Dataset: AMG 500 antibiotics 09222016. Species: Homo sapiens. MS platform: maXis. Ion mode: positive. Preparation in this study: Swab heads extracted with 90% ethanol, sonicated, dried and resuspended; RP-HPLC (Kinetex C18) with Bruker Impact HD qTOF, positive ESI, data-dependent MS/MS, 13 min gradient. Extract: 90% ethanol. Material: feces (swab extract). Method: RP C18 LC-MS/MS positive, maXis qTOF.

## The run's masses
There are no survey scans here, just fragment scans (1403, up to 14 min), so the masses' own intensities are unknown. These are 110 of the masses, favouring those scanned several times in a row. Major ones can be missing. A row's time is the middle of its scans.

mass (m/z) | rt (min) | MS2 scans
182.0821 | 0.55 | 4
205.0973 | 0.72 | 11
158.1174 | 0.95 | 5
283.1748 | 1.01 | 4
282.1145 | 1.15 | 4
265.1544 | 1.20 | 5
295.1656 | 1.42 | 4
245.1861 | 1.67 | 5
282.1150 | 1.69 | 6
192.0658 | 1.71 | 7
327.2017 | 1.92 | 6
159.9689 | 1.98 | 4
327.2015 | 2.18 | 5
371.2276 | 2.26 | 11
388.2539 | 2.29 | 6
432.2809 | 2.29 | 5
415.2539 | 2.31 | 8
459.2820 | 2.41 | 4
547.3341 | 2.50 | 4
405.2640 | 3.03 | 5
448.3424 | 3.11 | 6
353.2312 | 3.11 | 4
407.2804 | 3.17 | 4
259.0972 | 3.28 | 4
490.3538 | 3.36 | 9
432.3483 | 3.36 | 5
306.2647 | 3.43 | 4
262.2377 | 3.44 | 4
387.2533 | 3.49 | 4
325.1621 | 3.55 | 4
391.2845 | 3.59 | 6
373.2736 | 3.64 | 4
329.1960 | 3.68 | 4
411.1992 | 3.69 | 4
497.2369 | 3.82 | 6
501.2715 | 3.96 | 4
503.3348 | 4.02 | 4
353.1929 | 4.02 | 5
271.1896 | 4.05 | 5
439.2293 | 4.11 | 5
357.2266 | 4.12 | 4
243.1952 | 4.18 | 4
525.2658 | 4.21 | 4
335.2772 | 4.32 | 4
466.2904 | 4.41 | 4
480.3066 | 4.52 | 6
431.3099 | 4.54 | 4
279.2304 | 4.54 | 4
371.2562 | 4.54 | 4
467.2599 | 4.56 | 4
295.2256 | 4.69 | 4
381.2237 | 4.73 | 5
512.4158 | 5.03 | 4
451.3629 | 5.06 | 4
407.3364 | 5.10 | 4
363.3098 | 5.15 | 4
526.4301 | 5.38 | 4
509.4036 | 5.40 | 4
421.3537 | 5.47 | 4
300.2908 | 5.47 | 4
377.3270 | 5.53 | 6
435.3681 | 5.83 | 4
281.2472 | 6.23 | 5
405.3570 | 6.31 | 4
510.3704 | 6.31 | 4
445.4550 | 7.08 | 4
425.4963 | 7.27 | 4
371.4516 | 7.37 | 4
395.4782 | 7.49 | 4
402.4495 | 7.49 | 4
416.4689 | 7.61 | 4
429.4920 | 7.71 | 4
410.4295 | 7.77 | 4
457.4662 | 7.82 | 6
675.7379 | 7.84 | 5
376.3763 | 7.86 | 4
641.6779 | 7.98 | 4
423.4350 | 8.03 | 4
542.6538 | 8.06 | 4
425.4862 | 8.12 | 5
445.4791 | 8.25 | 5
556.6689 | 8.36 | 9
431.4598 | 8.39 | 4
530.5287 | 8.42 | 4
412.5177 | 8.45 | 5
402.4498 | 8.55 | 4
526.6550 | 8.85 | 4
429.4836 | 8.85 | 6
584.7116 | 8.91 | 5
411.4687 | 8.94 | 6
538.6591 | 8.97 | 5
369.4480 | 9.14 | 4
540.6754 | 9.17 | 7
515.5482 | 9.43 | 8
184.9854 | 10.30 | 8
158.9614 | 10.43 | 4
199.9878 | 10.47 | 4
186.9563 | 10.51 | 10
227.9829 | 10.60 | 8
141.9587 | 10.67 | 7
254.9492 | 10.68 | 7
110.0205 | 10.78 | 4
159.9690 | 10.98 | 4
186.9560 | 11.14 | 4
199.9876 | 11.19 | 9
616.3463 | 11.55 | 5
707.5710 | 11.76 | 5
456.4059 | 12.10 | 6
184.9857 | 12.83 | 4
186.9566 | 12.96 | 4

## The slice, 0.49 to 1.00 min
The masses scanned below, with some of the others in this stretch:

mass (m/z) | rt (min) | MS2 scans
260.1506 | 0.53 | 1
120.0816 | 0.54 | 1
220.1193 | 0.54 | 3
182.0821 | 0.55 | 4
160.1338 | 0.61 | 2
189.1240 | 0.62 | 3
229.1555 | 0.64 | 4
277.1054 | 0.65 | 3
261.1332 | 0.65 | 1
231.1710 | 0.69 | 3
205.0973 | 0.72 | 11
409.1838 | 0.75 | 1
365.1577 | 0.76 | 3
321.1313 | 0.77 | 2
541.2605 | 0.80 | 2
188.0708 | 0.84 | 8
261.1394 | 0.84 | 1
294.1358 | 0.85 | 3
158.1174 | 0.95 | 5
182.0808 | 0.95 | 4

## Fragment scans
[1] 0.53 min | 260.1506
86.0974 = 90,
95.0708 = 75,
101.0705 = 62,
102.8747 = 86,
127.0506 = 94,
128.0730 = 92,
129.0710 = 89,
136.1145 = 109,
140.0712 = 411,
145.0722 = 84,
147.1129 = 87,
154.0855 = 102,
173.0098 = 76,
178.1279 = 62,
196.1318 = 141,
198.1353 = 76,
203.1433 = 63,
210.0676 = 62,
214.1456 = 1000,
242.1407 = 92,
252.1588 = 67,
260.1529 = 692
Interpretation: Precursor loses CH2O2 to 214.1456. By mass alone: 140.0712 C7H10NO2+, 101.0705 C4H9N2O+, 86.0974 C5H12N+. No formula scored well. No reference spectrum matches.

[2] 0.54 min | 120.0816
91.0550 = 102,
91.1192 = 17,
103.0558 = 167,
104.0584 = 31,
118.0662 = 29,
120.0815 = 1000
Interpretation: Ion formula probably C8H10N+. Possibly formed in the source.

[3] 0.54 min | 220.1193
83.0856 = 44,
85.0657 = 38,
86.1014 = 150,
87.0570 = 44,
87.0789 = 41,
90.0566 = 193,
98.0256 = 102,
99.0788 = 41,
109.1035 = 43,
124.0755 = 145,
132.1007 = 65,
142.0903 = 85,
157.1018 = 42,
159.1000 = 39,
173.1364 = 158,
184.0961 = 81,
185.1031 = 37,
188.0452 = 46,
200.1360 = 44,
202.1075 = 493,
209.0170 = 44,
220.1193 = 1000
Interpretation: Composition C9H18NO5+; not identified further. (p = 0.94).
Structure candidates for C9H17NO5 [M+H]+, most likely first: 35% pantothenic acid, CC(C)(CO)C(O)C(=O)NCCC(=O)O; 4% 2-[(2,4-dihydroxy-3,3-dimethylbutanoyl)amino]propanoic acid, CC(NC(=O)C(O)C(C)(C)CO)C(=O)O; 61% other
Assigned peaks: m/z 220.1193 precursor; m/z 202.1075 C9H16NO4+ loss of H2O; m/z 184.0961 C9H14NO3+ loss of 2 H2O; m/z 132.1007 C6H14NO2+ loss of C3H4O3; m/z 124.0755 C7H10NO+; m/z 85.0657 C5H9O+; m/z 83.0856 C6H11+

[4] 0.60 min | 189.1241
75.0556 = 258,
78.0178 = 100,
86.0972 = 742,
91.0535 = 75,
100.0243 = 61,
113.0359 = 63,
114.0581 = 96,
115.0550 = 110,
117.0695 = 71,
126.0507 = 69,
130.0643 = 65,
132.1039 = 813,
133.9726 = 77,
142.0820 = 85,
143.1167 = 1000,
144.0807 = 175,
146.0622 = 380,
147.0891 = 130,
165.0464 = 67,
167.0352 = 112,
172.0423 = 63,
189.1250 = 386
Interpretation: C8H17N2O3+; most likely C8H16N2O3 as [M+H]+. No structure assigned. (p = 0.99). Class: Carboxylic acids and derivatives.
Structure candidates for C8H16N2O3 [M+H]+, most likely first: 26% Gly-Leu, CC(C)CC(NC(=O)CN)C(=O)O; 17% Gly-Ile, CCC(C)C(NC(=O)CN)C(=O)O; 5% 3-methyl-2-(methylcarbamoylamino)pentanoic acid, CCC(C)C(NC(=O)NC)C(=O)O; 52% other
Assigned peaks: m/z 189.1250 precursor; m/z 143.1167 C7H15N2O+ loss of CH2O2; m/z 91.0535 C7H7+; m/z 86.0972 C5H12N+; m/z 78.0178 CH4NO3+; m/z 75.0556 C2H7N2O+

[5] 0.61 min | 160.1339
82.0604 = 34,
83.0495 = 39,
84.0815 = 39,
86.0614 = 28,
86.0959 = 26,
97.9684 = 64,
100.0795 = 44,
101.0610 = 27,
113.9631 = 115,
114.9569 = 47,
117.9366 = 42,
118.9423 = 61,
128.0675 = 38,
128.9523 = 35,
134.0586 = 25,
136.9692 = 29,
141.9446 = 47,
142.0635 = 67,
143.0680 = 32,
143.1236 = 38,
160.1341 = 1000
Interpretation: Ion formula probably C8H18NO2+. A better scan would help confirm this.

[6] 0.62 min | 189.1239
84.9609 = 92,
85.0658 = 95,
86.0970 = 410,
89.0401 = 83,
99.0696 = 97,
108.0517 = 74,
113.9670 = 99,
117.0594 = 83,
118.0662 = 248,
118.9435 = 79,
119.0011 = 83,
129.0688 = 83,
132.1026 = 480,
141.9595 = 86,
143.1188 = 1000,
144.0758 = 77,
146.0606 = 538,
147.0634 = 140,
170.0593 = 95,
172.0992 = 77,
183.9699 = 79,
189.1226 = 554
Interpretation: C8H17N2O3+; most likely C8H16N2O3 as [M+H]+. No structure assigned. (p = 0.91). Class: Carboxylic acids and derivatives.
Structure candidates for C8H16N2O3 [M+H]+, most likely first: 14% Gly-Ile, CCC(C)C(NC(=O)CN)C(=O)O; 13% Gly-Leu, CC(C)CC(NC(=O)CN)C(=O)O; 4% 3-methyl-2-(methylcarbamoylamino)pentanoic acid, CCC(C)C(NC(=O)NC)C(=O)O; 69% other
Assigned peaks: m/z 189.1226 precursor; m/z 143.1188 C7H15N2O+ loss of CH2O2; m/z 132.1026 C6H14NO2+ loss of C2H3NO; m/z 118.0662 C8H8N+; m/z 86.0970 C5H12N+; m/z 85.0658 C5H9O+

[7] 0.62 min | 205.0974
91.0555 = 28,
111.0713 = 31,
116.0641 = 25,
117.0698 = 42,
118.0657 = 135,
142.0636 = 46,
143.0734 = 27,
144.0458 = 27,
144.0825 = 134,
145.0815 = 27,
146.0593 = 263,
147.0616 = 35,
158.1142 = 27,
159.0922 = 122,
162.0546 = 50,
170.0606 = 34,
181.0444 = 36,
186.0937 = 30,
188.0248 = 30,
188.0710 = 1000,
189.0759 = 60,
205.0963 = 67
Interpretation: Formula C11H12N2O2, ion [M+H]+. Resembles Tryptophan (NC(Cc1c[nH]c2ccccc12)C(=O)O) but not peak for peak; possibly an isomer. The spectrum does not separate it from O=C(O)CNCc1c[nH]c2ccccc12.
Assigned peaks: m/z 205.0963 precursor; m/z 188.0710 C11H10NO2+ loss of NH3; m/z 170.0606 C11H8NO+ loss of H2O + NH3; m/z 159.0922 C10H11N2+ loss of CH2O2; m/z 146.0593 C9H8NO+ loss of C2H5NO; m/z 118.0657 C8H8N+ loss of C3H5NO2; m/z 117.0698 C9H9+ loss of C2H4N2O2; m/z 91.0555 C7H7+

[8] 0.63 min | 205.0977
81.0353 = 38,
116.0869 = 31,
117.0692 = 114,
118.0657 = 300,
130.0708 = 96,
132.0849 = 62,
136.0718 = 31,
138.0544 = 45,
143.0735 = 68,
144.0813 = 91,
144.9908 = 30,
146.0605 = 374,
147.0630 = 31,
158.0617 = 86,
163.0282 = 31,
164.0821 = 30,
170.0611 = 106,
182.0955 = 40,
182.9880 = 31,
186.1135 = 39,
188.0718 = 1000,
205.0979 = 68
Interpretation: C11H12N2O2, [M+H]+: Tryptophan or an isomer (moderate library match). NC(Cc1c[nH]c2ccccc12)C(=O)O Could also be O=C(O)CNCc1c[nH]c2ccccc12.
Assigned peaks: m/z 205.0979 precursor; m/z 188.0718 C11H10NO2+ loss of NH3; m/z 170.0611 C11H8NO+ loss of H2O + NH3; m/z 146.0605 C9H8NO+ loss of C2H5NO; m/z 144.0813 C10H10N+ loss of CH3NO2; m/z 118.0657 C8H8N+ loss of C3H5NO2; m/z 117.0692 C9H9+ loss of C2H4N2O2

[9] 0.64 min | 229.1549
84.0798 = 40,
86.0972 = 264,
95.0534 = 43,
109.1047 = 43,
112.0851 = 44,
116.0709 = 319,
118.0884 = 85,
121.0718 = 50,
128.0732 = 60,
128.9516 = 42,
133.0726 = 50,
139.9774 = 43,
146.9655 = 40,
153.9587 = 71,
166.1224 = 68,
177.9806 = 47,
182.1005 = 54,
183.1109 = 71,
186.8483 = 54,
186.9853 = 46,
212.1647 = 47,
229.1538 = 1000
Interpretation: Ion formula probably C11H21N2O3+. A better scan would help confirm this.

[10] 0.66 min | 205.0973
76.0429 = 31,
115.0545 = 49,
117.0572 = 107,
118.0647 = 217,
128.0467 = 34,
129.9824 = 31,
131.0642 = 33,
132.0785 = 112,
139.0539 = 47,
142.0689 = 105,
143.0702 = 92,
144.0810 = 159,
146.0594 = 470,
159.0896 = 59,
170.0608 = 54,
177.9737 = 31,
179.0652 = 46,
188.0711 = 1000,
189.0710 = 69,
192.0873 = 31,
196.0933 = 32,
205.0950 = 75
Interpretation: Formula C11H12N2O2, ion [M+H]+. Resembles Tryptophan (OC(=O)C(N)Cc1c[nH]c2ccccc12) but not peak for peak; possibly an isomer.
Assigned peaks: m/z 205.0950 precursor; m/z 188.0711 C11H10NO2+ loss of NH3; m/z 170.0608 C11H8NO+ loss of H2O + NH3; m/z 146.0594 C9H8NO+ loss of C2H5NO; m/z 144.0810 C10H10N+ loss of CH3NO2; m/z 118.0647 C8H8N+ loss of C3H5NO2; m/z 115.0545 C9H7+ loss of C2H6N2O2

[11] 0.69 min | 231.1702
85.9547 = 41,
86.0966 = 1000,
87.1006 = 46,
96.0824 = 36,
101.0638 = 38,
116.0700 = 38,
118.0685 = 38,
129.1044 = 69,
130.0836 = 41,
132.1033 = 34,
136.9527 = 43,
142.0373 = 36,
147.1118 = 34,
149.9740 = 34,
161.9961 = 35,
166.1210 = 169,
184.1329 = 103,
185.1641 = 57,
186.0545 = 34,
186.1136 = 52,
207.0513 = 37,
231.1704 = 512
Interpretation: C11H23N2O3+; most likely C11H22N2O3 as [M+H]+. No structure assigned. (p = 0.83).
Assigned peaks: m/z 231.1704 precursor; m/z 186.1136 C9H16NO3+ loss of C2H7N; m/z 185.1641 C10H21N2O+ loss of CH2O2; m/z 184.1329 C10H18NO2+ loss of CH5NO; m/z 86.0966 C5H12N+

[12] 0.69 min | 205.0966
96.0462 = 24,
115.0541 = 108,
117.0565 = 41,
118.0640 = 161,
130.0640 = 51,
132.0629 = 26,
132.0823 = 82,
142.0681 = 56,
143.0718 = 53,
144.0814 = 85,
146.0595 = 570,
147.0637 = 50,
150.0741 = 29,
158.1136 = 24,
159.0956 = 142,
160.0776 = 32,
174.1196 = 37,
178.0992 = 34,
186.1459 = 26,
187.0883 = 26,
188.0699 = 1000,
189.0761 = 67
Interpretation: C11H12N2O2, seen as [M+H]+. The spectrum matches Tryptophan, NC(Cc1c[nH]c2ccccc12)C(=O)O (MSI level 2). The isomer O=C(O)CNCc1c[nH]c2ccccc12 fits about as well.
Assigned peaks: m/z 188.0699 C11H10NO2+ loss of NH3; m/z 146.0595 C9H8NO+ loss of C2H5NO; m/z 144.0814 C10H10N+ loss of CH3NO2; m/z 130.0640 C9H8N+ loss of C2H5NO2; m/z 118.0640 C8H8N+ loss of C3H5NO2; m/z 115.0541 C9H7+ loss of C2H6N2O2

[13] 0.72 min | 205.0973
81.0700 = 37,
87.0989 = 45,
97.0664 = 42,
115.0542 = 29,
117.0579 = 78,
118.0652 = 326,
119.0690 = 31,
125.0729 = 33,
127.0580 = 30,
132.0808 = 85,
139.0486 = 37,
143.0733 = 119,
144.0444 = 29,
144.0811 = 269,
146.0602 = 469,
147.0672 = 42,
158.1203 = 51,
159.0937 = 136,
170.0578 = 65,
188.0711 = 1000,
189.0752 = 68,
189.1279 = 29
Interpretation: Tryptophan, C11H12N2O2, [M+H]+, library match (level 2). SMILES NC(Cc1c[nH]c2ccccc12)C(=O)O A positional isomer or stereoisomer could give the same spectrum.
Assigned peaks: m/z 188.0711 C11H10NO2+ loss of NH3; m/z 146.0602 C9H8NO+ loss of C2H5NO; m/z 144.0811 C10H10N+ loss of CH3NO2; m/z 132.0808 C9H10N+ from *Cc1c[nH]c2ccccc12; m/z 118.0652 C8H8N+ from *c1c[nH]c2ccccc12; m/z 115.0542 C9H7+ loss of C2H6N2O2

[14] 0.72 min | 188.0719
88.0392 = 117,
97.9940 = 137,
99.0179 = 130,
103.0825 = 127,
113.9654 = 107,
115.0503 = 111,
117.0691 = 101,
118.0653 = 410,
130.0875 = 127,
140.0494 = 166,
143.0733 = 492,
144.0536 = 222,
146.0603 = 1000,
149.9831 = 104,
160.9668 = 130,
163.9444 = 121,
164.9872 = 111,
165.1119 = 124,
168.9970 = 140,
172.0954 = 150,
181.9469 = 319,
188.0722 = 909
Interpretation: Composition C11H10NO2+; not identified further. A better scan would help confirm this. (p = 0.97).
Assigned peaks: m/z 188.0722 precursor; m/z 146.0603 C9H8NO+ loss of C2H2O; m/z 140.0494 C10H6N+ loss of CH4O2; m/z 118.0653 C8H8N+ loss of C3H2O2; m/z 117.0691 C9H9+ loss of C2HNO2; m/z 88.0392 C3H6NO2+

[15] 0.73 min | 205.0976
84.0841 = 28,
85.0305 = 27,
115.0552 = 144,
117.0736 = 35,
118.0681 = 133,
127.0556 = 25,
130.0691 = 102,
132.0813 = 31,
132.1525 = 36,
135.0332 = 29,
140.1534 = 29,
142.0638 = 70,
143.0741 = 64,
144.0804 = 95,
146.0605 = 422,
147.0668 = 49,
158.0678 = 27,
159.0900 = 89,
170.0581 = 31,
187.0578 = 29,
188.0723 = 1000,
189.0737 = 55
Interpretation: Composition C11H13N2O2+; not identified further. A better scan would help confirm this.

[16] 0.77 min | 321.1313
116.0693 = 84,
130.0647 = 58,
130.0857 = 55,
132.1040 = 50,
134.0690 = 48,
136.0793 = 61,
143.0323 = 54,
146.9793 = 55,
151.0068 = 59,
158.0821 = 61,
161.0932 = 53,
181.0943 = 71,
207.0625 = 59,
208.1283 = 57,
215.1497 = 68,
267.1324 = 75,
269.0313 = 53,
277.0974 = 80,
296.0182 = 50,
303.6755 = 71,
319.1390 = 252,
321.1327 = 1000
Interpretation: By mass alone: 130.0647 C9H8N+, 116.0693 C5H10NO2+. No formula scored well. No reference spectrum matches.

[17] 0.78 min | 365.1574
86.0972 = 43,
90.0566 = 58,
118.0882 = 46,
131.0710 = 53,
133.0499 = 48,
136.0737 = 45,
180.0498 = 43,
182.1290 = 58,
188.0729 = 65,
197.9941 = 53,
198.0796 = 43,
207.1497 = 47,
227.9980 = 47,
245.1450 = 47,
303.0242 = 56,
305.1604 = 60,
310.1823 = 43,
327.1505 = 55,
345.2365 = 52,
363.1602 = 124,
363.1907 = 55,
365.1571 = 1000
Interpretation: By mass alone: 86.0972 C5H12N+. No formula scored well. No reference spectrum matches.

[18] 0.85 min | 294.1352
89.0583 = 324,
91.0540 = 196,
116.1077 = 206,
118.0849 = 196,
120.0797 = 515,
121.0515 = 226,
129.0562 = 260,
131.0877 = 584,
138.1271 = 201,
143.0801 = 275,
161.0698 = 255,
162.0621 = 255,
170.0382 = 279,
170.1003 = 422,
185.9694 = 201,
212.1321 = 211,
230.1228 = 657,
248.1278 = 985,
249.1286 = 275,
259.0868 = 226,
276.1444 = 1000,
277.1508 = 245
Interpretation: By mass alone: 118.0849 C5H12NO2+, 116.1077 C6H14NO+, 91.0540 C7H7+. No formula scored well. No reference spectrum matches.

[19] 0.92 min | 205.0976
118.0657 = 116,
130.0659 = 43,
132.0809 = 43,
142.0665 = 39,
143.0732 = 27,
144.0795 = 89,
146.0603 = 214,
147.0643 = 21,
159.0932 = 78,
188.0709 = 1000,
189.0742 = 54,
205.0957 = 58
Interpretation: Neutral formula C11H12N2O2 ([M+H]+); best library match Tryptophan, SMILES NC(Cc1c[nH]c2ccccc12)C(=O)O. The spectrum does not separate it from O=C(O)CNCc1c[nH]c2ccccc12.
Assigned peaks: m/z 205.0957 precursor; m/z 188.0709 C11H10NO2+ loss of NH3; m/z 146.0603 C9H8NO+ loss of C2H5NO; m/z 144.0795 C10H10N+ loss of CH3NO2; m/z 132.0809 C9H10N+ loss of C2H3NO2; m/z 130.0659 C9H8N+ loss of C2H5NO2; m/z 118.0657 C8H8N+ loss of C3H5NO2

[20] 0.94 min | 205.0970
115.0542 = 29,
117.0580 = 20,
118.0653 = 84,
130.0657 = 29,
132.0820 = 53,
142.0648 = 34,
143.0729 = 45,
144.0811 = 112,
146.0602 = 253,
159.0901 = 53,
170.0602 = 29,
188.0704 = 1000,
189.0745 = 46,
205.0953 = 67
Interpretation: Neutral formula C11H12N2O2 ([M+H]+); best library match Tryptophan, SMILES NC(Cc1c[nH]c2ccccc12)C(=O)O. Ambiguous: O=C(O)CNCc1c[nH]c2ccccc12 fits too.
Assigned peaks: m/z 205.0953 precursor; m/z 188.0704 C11H10NO2+ loss of NH3; m/z 170.0602 C11H8NO+ loss of H2O + NH3; m/z 146.0602 C9H8NO+ loss of C2H5NO; m/z 144.0811 C10H10N+ loss of CH3NO2; m/z 142.0648 C10H8N+ loss of CH5NO2; m/z 130.0657 C9H8N+ loss of C2H5NO2; m/z 118.0653 C8H8N+ loss of C3H5NO2; m/z 115.0542 C9H7+ loss of C2H6N2O2

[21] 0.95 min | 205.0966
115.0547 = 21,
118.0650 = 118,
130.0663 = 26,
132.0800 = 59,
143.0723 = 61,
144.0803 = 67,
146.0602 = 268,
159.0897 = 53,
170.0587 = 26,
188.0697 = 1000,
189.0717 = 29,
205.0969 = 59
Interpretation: Level 2: Tryptophan | C11H12N2O2 | [M+H]+ | NC(Cc1c[nH]c2ccccc12)C(=O)O Could also be O=C(O)CNCc1c[nH]c2ccccc12.
Assigned peaks: m/z 205.0969 precursor; m/z 188.0697 C11H10NO2+ loss of NH3; m/z 170.0587 C11H8NO+ loss of H2O + NH3; m/z 146.0602 C9H8NO+ loss of C2H5NO; m/z 144.0803 C10H10N+ loss of CH3NO2; m/z 132.0800 C9H10N+ loss of C2H3NO2; m/z 130.0663 C9H8N+ loss of C2H5NO2; m/z 118.0650 C8H8N+ loss of C3H5NO2; m/z 115.0547 C9H7+ loss of C2H6N2O2

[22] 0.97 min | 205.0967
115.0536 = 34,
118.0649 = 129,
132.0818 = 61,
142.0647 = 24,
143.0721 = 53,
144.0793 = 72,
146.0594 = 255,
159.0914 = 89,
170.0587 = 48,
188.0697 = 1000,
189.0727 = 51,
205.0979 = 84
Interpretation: Neutral formula C11H12N2O2 ([M+H]+); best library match Tryptophan, SMILES NC(Cc1c[nH]c2ccccc12)C(=O)O. The isomer O=C(O)CNCc1c[nH]c2ccccc12 fits about as well.
Assigned peaks: m/z 205.0979 precursor; m/z 188.0697 C11H10NO2+ loss of NH3; m/z 170.0587 C11H8NO+ loss of H2O + NH3; m/z 159.0914 C10H11N2+ loss of CH2O2; m/z 146.0594 C9H8NO+ loss of C2H5NO; m/z 142.0647 C10H8N+ loss of CH5NO2; m/z 132.0818 C9H10N+ loss of C2H3NO2; m/z 118.0649 C8H8N+ loss of C3H5NO2; m/z 115.0536 C9H7+ loss of C2H6N2O2

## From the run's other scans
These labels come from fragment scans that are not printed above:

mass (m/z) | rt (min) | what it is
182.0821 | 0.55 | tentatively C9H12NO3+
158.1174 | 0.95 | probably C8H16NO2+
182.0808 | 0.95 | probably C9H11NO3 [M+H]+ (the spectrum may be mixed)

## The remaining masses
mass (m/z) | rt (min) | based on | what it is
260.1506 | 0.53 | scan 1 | unlabelled
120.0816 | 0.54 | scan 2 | tentatively C8H10N+
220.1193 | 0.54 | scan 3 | C9H18NO5+
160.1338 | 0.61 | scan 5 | tentatively C8H18NO2+
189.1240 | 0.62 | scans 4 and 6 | probably C8H16N2O3 [M+H]+
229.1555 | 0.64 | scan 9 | tentatively C11H21N2O3+
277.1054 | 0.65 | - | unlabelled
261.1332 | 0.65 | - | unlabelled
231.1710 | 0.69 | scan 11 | probably C11H22N2O3 [M+H]+
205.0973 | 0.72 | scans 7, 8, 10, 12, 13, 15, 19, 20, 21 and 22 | putatively Tryptophan or an isomer, C11H12N2O2 [M+H]+
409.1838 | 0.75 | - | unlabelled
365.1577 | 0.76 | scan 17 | unlabelled
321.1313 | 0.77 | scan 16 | unlabelled
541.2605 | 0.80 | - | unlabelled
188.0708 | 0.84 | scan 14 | probably C11H10NO2+
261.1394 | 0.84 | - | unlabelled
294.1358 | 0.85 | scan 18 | unlabelled